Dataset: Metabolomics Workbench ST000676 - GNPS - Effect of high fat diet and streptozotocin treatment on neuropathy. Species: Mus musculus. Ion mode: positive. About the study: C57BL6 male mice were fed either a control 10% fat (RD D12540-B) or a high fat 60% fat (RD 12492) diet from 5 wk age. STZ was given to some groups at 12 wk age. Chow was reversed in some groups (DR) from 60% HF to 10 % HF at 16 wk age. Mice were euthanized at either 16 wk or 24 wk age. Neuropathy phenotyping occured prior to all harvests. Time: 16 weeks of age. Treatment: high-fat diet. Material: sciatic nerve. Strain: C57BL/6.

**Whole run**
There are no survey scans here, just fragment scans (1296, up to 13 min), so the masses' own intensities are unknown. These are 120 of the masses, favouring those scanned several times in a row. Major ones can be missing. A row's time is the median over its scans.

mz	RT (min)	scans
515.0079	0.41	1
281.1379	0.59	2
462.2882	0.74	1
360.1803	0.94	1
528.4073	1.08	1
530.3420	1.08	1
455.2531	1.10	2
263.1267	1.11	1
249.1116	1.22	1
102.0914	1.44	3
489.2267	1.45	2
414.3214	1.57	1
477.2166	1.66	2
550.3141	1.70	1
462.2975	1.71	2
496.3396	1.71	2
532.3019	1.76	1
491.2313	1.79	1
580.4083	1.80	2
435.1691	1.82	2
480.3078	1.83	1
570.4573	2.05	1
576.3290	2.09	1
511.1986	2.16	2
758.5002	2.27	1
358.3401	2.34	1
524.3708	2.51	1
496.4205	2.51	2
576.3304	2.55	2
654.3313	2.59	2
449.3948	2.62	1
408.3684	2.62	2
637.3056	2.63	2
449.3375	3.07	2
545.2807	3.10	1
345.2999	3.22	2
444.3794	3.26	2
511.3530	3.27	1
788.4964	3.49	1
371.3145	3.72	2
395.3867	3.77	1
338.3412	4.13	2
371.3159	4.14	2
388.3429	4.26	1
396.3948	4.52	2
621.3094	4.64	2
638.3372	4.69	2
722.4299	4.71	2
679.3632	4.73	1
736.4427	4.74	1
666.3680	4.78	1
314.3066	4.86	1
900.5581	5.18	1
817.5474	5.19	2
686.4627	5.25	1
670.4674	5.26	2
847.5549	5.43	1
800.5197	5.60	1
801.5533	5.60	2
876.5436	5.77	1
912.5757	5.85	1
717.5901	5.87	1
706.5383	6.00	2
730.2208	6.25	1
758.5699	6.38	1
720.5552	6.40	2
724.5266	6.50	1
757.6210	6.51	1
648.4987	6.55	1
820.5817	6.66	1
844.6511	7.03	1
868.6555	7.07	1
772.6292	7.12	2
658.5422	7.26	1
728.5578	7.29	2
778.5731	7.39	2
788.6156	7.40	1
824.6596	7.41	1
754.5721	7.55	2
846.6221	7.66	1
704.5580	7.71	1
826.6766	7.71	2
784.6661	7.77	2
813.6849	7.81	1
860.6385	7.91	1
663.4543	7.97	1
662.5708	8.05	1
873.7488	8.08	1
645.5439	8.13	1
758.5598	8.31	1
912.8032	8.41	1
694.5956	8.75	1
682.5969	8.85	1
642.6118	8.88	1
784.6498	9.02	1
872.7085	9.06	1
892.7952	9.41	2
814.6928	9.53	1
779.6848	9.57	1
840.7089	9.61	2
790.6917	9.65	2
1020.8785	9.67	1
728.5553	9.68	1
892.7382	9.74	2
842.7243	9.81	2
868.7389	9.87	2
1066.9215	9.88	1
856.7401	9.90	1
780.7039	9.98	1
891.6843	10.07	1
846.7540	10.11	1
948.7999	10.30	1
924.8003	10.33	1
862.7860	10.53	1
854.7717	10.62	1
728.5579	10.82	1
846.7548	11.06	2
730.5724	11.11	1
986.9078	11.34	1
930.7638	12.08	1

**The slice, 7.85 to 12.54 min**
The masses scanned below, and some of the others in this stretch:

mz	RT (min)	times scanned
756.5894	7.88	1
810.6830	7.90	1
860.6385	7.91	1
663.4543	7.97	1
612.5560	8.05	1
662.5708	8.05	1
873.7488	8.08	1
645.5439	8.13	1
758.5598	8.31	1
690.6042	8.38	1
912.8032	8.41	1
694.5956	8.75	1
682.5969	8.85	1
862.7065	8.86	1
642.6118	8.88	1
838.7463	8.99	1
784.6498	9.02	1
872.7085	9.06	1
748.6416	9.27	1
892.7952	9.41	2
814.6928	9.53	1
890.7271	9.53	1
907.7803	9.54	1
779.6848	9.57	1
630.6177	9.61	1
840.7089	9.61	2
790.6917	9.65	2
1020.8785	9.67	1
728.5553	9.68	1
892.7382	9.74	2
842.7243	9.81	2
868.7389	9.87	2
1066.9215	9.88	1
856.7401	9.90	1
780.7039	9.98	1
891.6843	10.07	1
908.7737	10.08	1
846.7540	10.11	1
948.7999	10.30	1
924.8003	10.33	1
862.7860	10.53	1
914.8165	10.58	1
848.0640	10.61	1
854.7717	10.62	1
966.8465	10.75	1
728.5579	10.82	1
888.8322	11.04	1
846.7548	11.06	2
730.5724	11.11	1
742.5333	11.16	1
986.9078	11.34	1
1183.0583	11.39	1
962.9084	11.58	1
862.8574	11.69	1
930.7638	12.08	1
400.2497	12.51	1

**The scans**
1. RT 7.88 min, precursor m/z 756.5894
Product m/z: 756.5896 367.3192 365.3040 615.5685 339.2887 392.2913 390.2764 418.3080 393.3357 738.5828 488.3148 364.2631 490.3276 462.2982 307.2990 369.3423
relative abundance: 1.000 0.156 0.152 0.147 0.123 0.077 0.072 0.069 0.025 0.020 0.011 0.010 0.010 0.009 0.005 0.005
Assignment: Ion C43H83NO7P+, likely [M+H]+ of C43H82NO7P; structure open. Likely class: Glycerophospholipids.
Fragment ions: 756.5896 = C43H83NO7P+ precursor; 615.5685 = C41H75O3+; 490.3276 = C25H49NO6P+; 488.3148 = C25H47NO6P+; 462.2982 = C23H45NO6P+; 418.3080 = C22H45NO4P+; 393.3357 = C25H45O3+; 392.2913 = C20H43NO4P+; 367.3192 = C23H43O3+; 365.3040 = C23H41O3+; 364.2631 = C25H34NO+; 339.2887 = C21H39O3+

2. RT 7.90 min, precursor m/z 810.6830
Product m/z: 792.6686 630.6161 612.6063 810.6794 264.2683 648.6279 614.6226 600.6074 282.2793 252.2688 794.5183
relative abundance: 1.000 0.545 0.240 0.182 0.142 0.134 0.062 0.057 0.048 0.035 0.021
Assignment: Ion formula C48H92NO8+; adduct and structure open. Likely class: Sphingolipids.
Fragment ions: 810.6794 = C48H92NO8+ precursor; 792.6686 = C48H90NO7+; 648.6279 = C42H82NO3+; 630.6161 = C42H80NO2+; 614.6226 = C42H80NO+; 612.6063 = C42H78NO+; 600.6074 = C41H78NO+; 282.2793 = C18H36NO+; 264.2683 = C18H34N+

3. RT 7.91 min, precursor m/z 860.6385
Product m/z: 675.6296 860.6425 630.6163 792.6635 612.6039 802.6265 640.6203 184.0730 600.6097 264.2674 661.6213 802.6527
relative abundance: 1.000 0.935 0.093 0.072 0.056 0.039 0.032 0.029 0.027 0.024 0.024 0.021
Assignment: Lipid: PS 41:1 (C47H90NO10P, [M+H]+).
Fragment ions: 860.6425 = C47H91NO10P+ precursor; 675.6296 = C44H83O4+; 630.6163 = C42H80NO2+

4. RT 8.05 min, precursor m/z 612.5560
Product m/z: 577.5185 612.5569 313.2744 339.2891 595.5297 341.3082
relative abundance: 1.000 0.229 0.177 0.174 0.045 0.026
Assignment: Ion C37H74NO5+, likely [M+NH4]+ of C37H70O5; structure open. Likely class: Glycerolipids.
Fragment ions: 612.5569 = C37H74NO5+ precursor; 595.5297 = C37H71O5+; 577.5185 = C37H69O4+; 339.2891 = C21H39O3+; 313.2744 = C19H37O3+

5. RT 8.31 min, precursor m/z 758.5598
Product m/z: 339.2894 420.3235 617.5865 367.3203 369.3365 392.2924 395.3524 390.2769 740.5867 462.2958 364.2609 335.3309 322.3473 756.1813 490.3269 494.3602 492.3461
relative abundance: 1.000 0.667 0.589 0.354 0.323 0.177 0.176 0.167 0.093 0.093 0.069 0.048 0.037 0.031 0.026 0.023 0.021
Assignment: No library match. Tentative formulas, best first: C42H82NO6P2+ 0.37.

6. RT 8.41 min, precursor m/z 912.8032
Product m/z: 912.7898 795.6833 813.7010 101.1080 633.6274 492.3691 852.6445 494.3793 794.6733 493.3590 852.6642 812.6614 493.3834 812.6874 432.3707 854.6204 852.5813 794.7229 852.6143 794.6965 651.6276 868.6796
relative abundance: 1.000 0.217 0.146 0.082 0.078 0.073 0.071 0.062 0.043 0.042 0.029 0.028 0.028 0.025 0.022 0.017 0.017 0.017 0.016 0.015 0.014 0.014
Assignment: Best ion formula, uncertain: C58H106NO6+.

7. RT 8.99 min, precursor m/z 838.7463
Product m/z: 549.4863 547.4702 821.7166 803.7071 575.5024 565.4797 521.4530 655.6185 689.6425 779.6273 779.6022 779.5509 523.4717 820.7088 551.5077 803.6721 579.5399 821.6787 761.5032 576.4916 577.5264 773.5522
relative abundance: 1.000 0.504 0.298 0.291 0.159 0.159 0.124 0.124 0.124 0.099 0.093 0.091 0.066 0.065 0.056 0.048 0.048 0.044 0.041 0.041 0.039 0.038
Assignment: Ion C51H100NO7+, likely [M+NH4]+ of C51H96O7; structure open. Likely class: Glycerolipids.
Fragment ions: 821.7166 = C51H97O7+; 803.7071 = C51H95O6+; 689.6425 = C45H85O4+; 655.6185 = C41H83O5+; 565.4797 = C35H65O5+; 549.4863 = C35H65O4+; 523.4717 = C33H63O4+; 521.4530 = C33H61O4+

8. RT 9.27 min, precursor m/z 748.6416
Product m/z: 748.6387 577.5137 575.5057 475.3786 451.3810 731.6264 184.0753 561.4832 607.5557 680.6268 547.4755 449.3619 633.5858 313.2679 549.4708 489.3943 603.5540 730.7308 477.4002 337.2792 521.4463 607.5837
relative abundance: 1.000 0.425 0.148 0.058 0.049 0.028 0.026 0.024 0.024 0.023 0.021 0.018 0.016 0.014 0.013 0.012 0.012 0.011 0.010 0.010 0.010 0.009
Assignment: Level 3: TG 43:3 | C46H82O6 | [M+NH4]+.
Fragment ions: 748.6387 = C46H86NO6+ precursor; 561.4832 = C36H65O4+; 475.3786 = C30H51O4+; 449.3619 = C28H49O4+

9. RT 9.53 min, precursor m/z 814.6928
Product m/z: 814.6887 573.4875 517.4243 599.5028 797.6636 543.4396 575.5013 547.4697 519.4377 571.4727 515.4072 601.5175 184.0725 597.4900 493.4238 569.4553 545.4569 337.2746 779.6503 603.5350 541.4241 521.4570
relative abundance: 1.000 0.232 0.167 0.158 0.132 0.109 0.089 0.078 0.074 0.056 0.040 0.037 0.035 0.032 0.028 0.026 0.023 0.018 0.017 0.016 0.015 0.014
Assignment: Level 3: TG 48:5 | C51H88O6 | [M+NH4]+. Only the total of carbons and double bonds is known.
Fragment ions: 814.6887 = C51H92NO6+ precursor; 797.6636 = C51H89O6+; 779.6503 = C51H87O5+; 603.5350 = C39H71O4+; 601.5175 = C39H69O4+; 599.5028 = C39H67O4+; 575.5013 = C37H67O4+; 573.4875 = C37H65O4+; 571.4727 = C37H63O4+; 569.4553 = C37H61O4+; 547.4697 = C35H63O4+; 545.4569 = C35H61O4+; 543.4396 = C35H59O4+; 541.4241 = C35H57O4+; 521.4570 = C33H61O4+; 519.4377 = C33H59O4+; 517.4243 = C33H57O4+; 515.4072 = C33H55O4+; 493.4238 = C31H57O4+; 337.2746 = C21H37O3+

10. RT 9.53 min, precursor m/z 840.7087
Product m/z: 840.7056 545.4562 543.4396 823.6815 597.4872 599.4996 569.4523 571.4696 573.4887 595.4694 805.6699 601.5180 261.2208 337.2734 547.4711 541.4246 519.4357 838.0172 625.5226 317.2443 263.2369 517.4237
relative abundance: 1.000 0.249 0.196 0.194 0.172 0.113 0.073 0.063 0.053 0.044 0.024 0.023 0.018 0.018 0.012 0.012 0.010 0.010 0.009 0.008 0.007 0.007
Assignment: [M+NH4]+ of TG 50:6, C53H90O6 (rule-based lipid annotation). Only the total of carbons and double bonds is known.
Fragment ions: 840.7056 = C53H94NO6+ precursor; 823.6815 = C53H91O6+; 805.6699 = C53H89O5+; 601.5180 = C39H69O4+; 599.4996 = C39H67O4+; 597.4872 = C39H65O4+; 595.4694 = C39H63O4+; 573.4887 = C37H65O4+; 571.4696 = C37H63O4+; 569.4523 = C37H61O4+; 547.4711 = C35H63O4+; 545.4562 = C35H61O4+; 543.4396 = C35H59O4+; 541.4246 = C35H57O4+; 337.2734 = C21H37O3+; 261.2208 = C18H29O+

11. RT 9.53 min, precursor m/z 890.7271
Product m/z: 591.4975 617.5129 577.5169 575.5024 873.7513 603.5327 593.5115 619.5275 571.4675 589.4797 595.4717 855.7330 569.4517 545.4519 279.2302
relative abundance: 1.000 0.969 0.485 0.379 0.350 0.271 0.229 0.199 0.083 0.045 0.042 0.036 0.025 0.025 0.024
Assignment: Best ion formula, uncertain: C57H96NO6+.
Fragment ions: 619.5275 = C39H71O5+; 617.5129 = C39H69O5+; 603.5327 = C39H71O4+; 595.4717 = C39H63O4+; 593.5115 = C37H69O5+; 591.4975 = C37H67O5+; 589.4797 = C37H65O5+; 577.5169 = C37H69O4+; 575.5024 = C37H67O4+; 571.4675 = C37H63O4+

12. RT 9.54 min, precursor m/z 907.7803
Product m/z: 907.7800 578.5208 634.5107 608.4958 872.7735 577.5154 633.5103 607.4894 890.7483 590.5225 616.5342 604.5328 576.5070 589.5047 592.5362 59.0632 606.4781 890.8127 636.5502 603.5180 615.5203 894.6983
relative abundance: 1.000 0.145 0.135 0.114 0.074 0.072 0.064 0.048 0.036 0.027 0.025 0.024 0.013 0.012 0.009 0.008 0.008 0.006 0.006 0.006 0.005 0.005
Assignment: Best ion formula, uncertain: C55H104NO8+. What was isolated is the M+1 isotope of that ion.

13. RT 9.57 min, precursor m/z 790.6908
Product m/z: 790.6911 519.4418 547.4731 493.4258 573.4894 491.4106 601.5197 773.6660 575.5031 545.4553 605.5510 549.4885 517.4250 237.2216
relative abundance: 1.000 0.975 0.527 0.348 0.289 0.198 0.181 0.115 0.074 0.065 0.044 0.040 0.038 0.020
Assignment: Lipid: TG 46:3 (C49H88O6, [M+NH4]+).
Fragment ions: 790.6911 = C49H92NO6+ precursor; 773.6660 = C49H89O6+; 605.5510 = C39H73O4+; 601.5197 = C39H69O4+; 575.5031 = C37H67O4+; 573.4894 = C37H65O4+; 549.4885 = C35H65O4+; 547.4731 = C35H63O4+; 545.4553 = C35H61O4+; 519.4418 = C33H59O4+; 493.4258 = C31H57O4+; 491.4106 = C31H55O4+

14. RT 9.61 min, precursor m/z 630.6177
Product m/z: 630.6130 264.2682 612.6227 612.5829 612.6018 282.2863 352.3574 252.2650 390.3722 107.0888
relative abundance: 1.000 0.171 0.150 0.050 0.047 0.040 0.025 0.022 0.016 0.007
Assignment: Cer 18:1;O2/24:1, C42H81NO3, [M+H-H2O]+; ceramide by its class-specific fragments.
Fragment ions: 630.6130 = C42H80NO2+ precursor; 612.5829 = C42H76O2+•; 390.3722 = C26H48NO+; 352.3574 = C23H46NO+; 264.2682 = C18H34N+

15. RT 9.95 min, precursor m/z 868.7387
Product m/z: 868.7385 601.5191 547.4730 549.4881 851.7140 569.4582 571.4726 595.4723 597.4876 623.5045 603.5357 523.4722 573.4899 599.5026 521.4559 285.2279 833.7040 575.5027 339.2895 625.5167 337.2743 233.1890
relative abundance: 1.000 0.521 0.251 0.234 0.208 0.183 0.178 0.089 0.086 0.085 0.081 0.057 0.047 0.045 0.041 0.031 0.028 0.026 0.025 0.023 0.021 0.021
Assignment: Ion formula C55H98NO6+; adduct and structure open. Likely class: Glycerolipids.
Fragment ions: 868.7385 = C55H98NO6+ precursor; 851.7140 = C55H95O6+; 833.7040 = C55H93O5+; 625.5167 = C41H69O4+; 623.5045 = C41H67O4+; 601.5191 = C39H69O4+; 599.5026 = C39H67O4+; 597.4876 = C39H65O4+; 595.4723 = C39H63O4+; 575.5027 = C37H67O4+; 571.4726 = C37H63O4+; 569.4582 = C37H61O4+; 549.4881 = C35H65O4+; 523.4722 = C33H63O4+; 521.4559 = C33H61O4+; 339.2895 = C21H39O3+; 337.2743 = C21H37O3+

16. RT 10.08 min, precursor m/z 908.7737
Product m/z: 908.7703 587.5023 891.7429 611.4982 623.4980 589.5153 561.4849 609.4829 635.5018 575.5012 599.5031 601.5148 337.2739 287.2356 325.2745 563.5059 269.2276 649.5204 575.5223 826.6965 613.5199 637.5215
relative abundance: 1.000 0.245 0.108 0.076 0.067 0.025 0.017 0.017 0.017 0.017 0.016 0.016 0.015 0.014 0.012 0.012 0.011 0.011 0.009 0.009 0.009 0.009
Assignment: triacylglycerol; TG 55:7; C58H98O6; [M+NH4]+.
Fragment ions: 908.7703 = C58H102NO6+ precursor; 891.7429 = C58H99O6+; 649.5204 = C43H69O4+; 635.5018 = C42H67O4+; 609.4829 = C40H65O4+; 601.5148 = C39H69O4+; 599.5031 = C39H67O4+; 589.5153 = C38H69O4+; 587.5023 = C38H67O4+; 575.5012 = C37H67O4+; 561.4849 = C36H65O4+; 337.2739 = C21H37O3+; 325.2745 = C20H37O3+; 287.2356 = C20H31O+

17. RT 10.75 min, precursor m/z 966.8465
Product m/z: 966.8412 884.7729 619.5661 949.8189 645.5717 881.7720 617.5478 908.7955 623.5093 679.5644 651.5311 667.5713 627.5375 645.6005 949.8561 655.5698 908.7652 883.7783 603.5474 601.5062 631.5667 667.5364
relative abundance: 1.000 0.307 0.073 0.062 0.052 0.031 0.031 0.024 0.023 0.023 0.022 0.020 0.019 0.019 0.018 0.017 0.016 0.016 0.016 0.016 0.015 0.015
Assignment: Ion formula C62H112NO6+; adduct and structure open. Likely class: Glycerolipids.
Fragment ions: 966.8412 = C62H112NO6+ precursor; 949.8189 = C62H109O6+; 908.7652 = C58H102NO6+; 884.7729 = C56H102NO6+; 881.7720 = C61H101O3+; 679.5644 = C45H75O4+; 651.5311 = C43H71O4+; 645.6005 = C39H81O6+; 619.5661 = C40H75O4+; 617.5478 = C40H73O4+; 603.5474 = C43H71O+

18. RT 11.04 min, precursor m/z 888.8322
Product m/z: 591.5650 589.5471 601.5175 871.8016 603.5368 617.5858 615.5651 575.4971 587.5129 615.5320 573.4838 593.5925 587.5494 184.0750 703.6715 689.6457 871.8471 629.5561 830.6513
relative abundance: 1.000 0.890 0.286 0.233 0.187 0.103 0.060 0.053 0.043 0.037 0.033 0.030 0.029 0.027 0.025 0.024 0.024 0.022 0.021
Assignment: Best ion formula, uncertain: C57H110NO5+. This scan alone may not settle the call.

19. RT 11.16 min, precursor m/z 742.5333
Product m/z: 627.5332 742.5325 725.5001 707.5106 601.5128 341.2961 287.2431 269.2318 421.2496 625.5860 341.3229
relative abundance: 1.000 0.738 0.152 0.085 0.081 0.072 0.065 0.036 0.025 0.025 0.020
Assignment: Best ion formula, uncertain: C39H78NNaO8P+. This ion alone may not settle the call.
Fragment ions: 742.5325 = C39H78NNaO8P+ precursor; 601.5128 = C37H70NaO4+

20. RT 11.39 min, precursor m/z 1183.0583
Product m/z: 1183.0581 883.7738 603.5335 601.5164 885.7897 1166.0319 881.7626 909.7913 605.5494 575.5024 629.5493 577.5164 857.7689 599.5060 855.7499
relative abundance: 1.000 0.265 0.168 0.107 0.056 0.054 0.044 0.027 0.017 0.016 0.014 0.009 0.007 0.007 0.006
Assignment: Ion C75H140NO8+, likely [M+NH4]+ of C75H136O8; structure open. Likely class: Glycerolipids.
Fragment ions: 1183.0581 = C75H140NO8+ precursor; 1166.0319 = C75H137O8+; 909.7913 = C59H105O6+; 885.7897 = C57H105O6+; 883.7738 = C57H103O6+

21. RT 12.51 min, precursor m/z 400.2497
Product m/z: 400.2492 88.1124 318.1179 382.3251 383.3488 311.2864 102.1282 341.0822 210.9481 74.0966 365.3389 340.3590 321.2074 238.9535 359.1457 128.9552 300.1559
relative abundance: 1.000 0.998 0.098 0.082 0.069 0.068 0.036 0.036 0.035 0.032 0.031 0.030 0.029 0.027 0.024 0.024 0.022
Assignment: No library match. Tentative formulas, best first: C24H34NO4+ 0.09. Fragments with one fitting formula: 88.1124 C5H14N+.

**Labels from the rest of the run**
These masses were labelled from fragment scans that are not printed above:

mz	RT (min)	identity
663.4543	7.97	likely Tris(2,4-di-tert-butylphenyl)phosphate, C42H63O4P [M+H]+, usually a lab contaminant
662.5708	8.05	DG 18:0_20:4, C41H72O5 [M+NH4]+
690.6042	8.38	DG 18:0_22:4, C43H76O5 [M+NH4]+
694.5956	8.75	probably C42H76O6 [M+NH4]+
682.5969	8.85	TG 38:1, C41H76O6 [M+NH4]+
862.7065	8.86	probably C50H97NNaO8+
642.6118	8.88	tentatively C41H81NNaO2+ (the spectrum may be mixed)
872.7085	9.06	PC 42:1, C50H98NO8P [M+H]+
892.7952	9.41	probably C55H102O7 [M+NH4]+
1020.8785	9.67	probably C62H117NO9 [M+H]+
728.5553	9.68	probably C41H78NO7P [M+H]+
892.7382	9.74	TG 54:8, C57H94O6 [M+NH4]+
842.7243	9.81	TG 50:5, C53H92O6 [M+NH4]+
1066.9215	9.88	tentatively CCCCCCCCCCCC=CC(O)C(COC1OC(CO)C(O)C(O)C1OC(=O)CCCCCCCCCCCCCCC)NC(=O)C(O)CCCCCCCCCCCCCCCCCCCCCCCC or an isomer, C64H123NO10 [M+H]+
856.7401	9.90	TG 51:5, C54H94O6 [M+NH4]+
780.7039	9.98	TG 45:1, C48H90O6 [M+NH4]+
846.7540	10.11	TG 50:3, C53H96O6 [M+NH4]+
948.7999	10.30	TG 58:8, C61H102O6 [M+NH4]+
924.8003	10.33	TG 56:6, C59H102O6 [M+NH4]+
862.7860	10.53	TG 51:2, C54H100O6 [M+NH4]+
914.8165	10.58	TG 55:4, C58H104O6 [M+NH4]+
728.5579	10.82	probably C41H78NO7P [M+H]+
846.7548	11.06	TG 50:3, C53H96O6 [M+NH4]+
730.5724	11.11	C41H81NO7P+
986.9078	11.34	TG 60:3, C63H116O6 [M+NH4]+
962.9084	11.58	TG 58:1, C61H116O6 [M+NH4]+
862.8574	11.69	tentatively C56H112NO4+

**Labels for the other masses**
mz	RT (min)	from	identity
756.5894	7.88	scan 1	probably C43H82NO7P [M+H]+
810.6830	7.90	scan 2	C48H92NO8+
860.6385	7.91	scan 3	PS 41:1, C47H90NO10P [M+H]+
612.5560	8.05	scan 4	probably C37H70O5 [M+NH4]+
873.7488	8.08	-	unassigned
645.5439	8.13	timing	probably [M+H]+ of the molecule that gives 662.5708 (DG 18:0_20:4)
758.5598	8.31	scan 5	unassigned
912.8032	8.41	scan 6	tentatively C58H106NO6+
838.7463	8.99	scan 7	probably C51H96O7 [M+NH4]+
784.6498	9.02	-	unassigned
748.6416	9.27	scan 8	TG 43:3, C46H82O6 [M+NH4]+
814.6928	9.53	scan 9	TG 48:5, C51H88O6 [M+NH4]+
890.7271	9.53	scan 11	tentatively C57H96NO6+
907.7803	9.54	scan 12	perhaps an isotope peak of C55H104NO8+
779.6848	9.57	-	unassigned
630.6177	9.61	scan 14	Cer 18:1;O2/24:1, C42H81NO3 [M+H-H2O]+
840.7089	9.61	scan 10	TG 50:6, C53H90O6 [M+NH4]+
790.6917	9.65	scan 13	TG 46:3, C49H88O6 [M+NH4]+
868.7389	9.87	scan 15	C55H98NO6+
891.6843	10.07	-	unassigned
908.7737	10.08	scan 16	TG 55:7, C58H98O6 [M+NH4]+
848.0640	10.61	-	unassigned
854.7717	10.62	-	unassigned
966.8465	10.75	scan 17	C62H112NO6+
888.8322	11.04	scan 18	tentatively C57H110NO5+
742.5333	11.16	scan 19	tentatively C39H78NNaO8P+
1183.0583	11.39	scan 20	probably C75H136O8 [M+NH4]+
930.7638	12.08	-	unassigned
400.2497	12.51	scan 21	unassigned

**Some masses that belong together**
- At 8.05 min, 2 masses probably come from one molecule, DG 18:0_20:4 (C41H72O5): 662.5708 [M+NH4]+ and 645.5439 [M+H]+.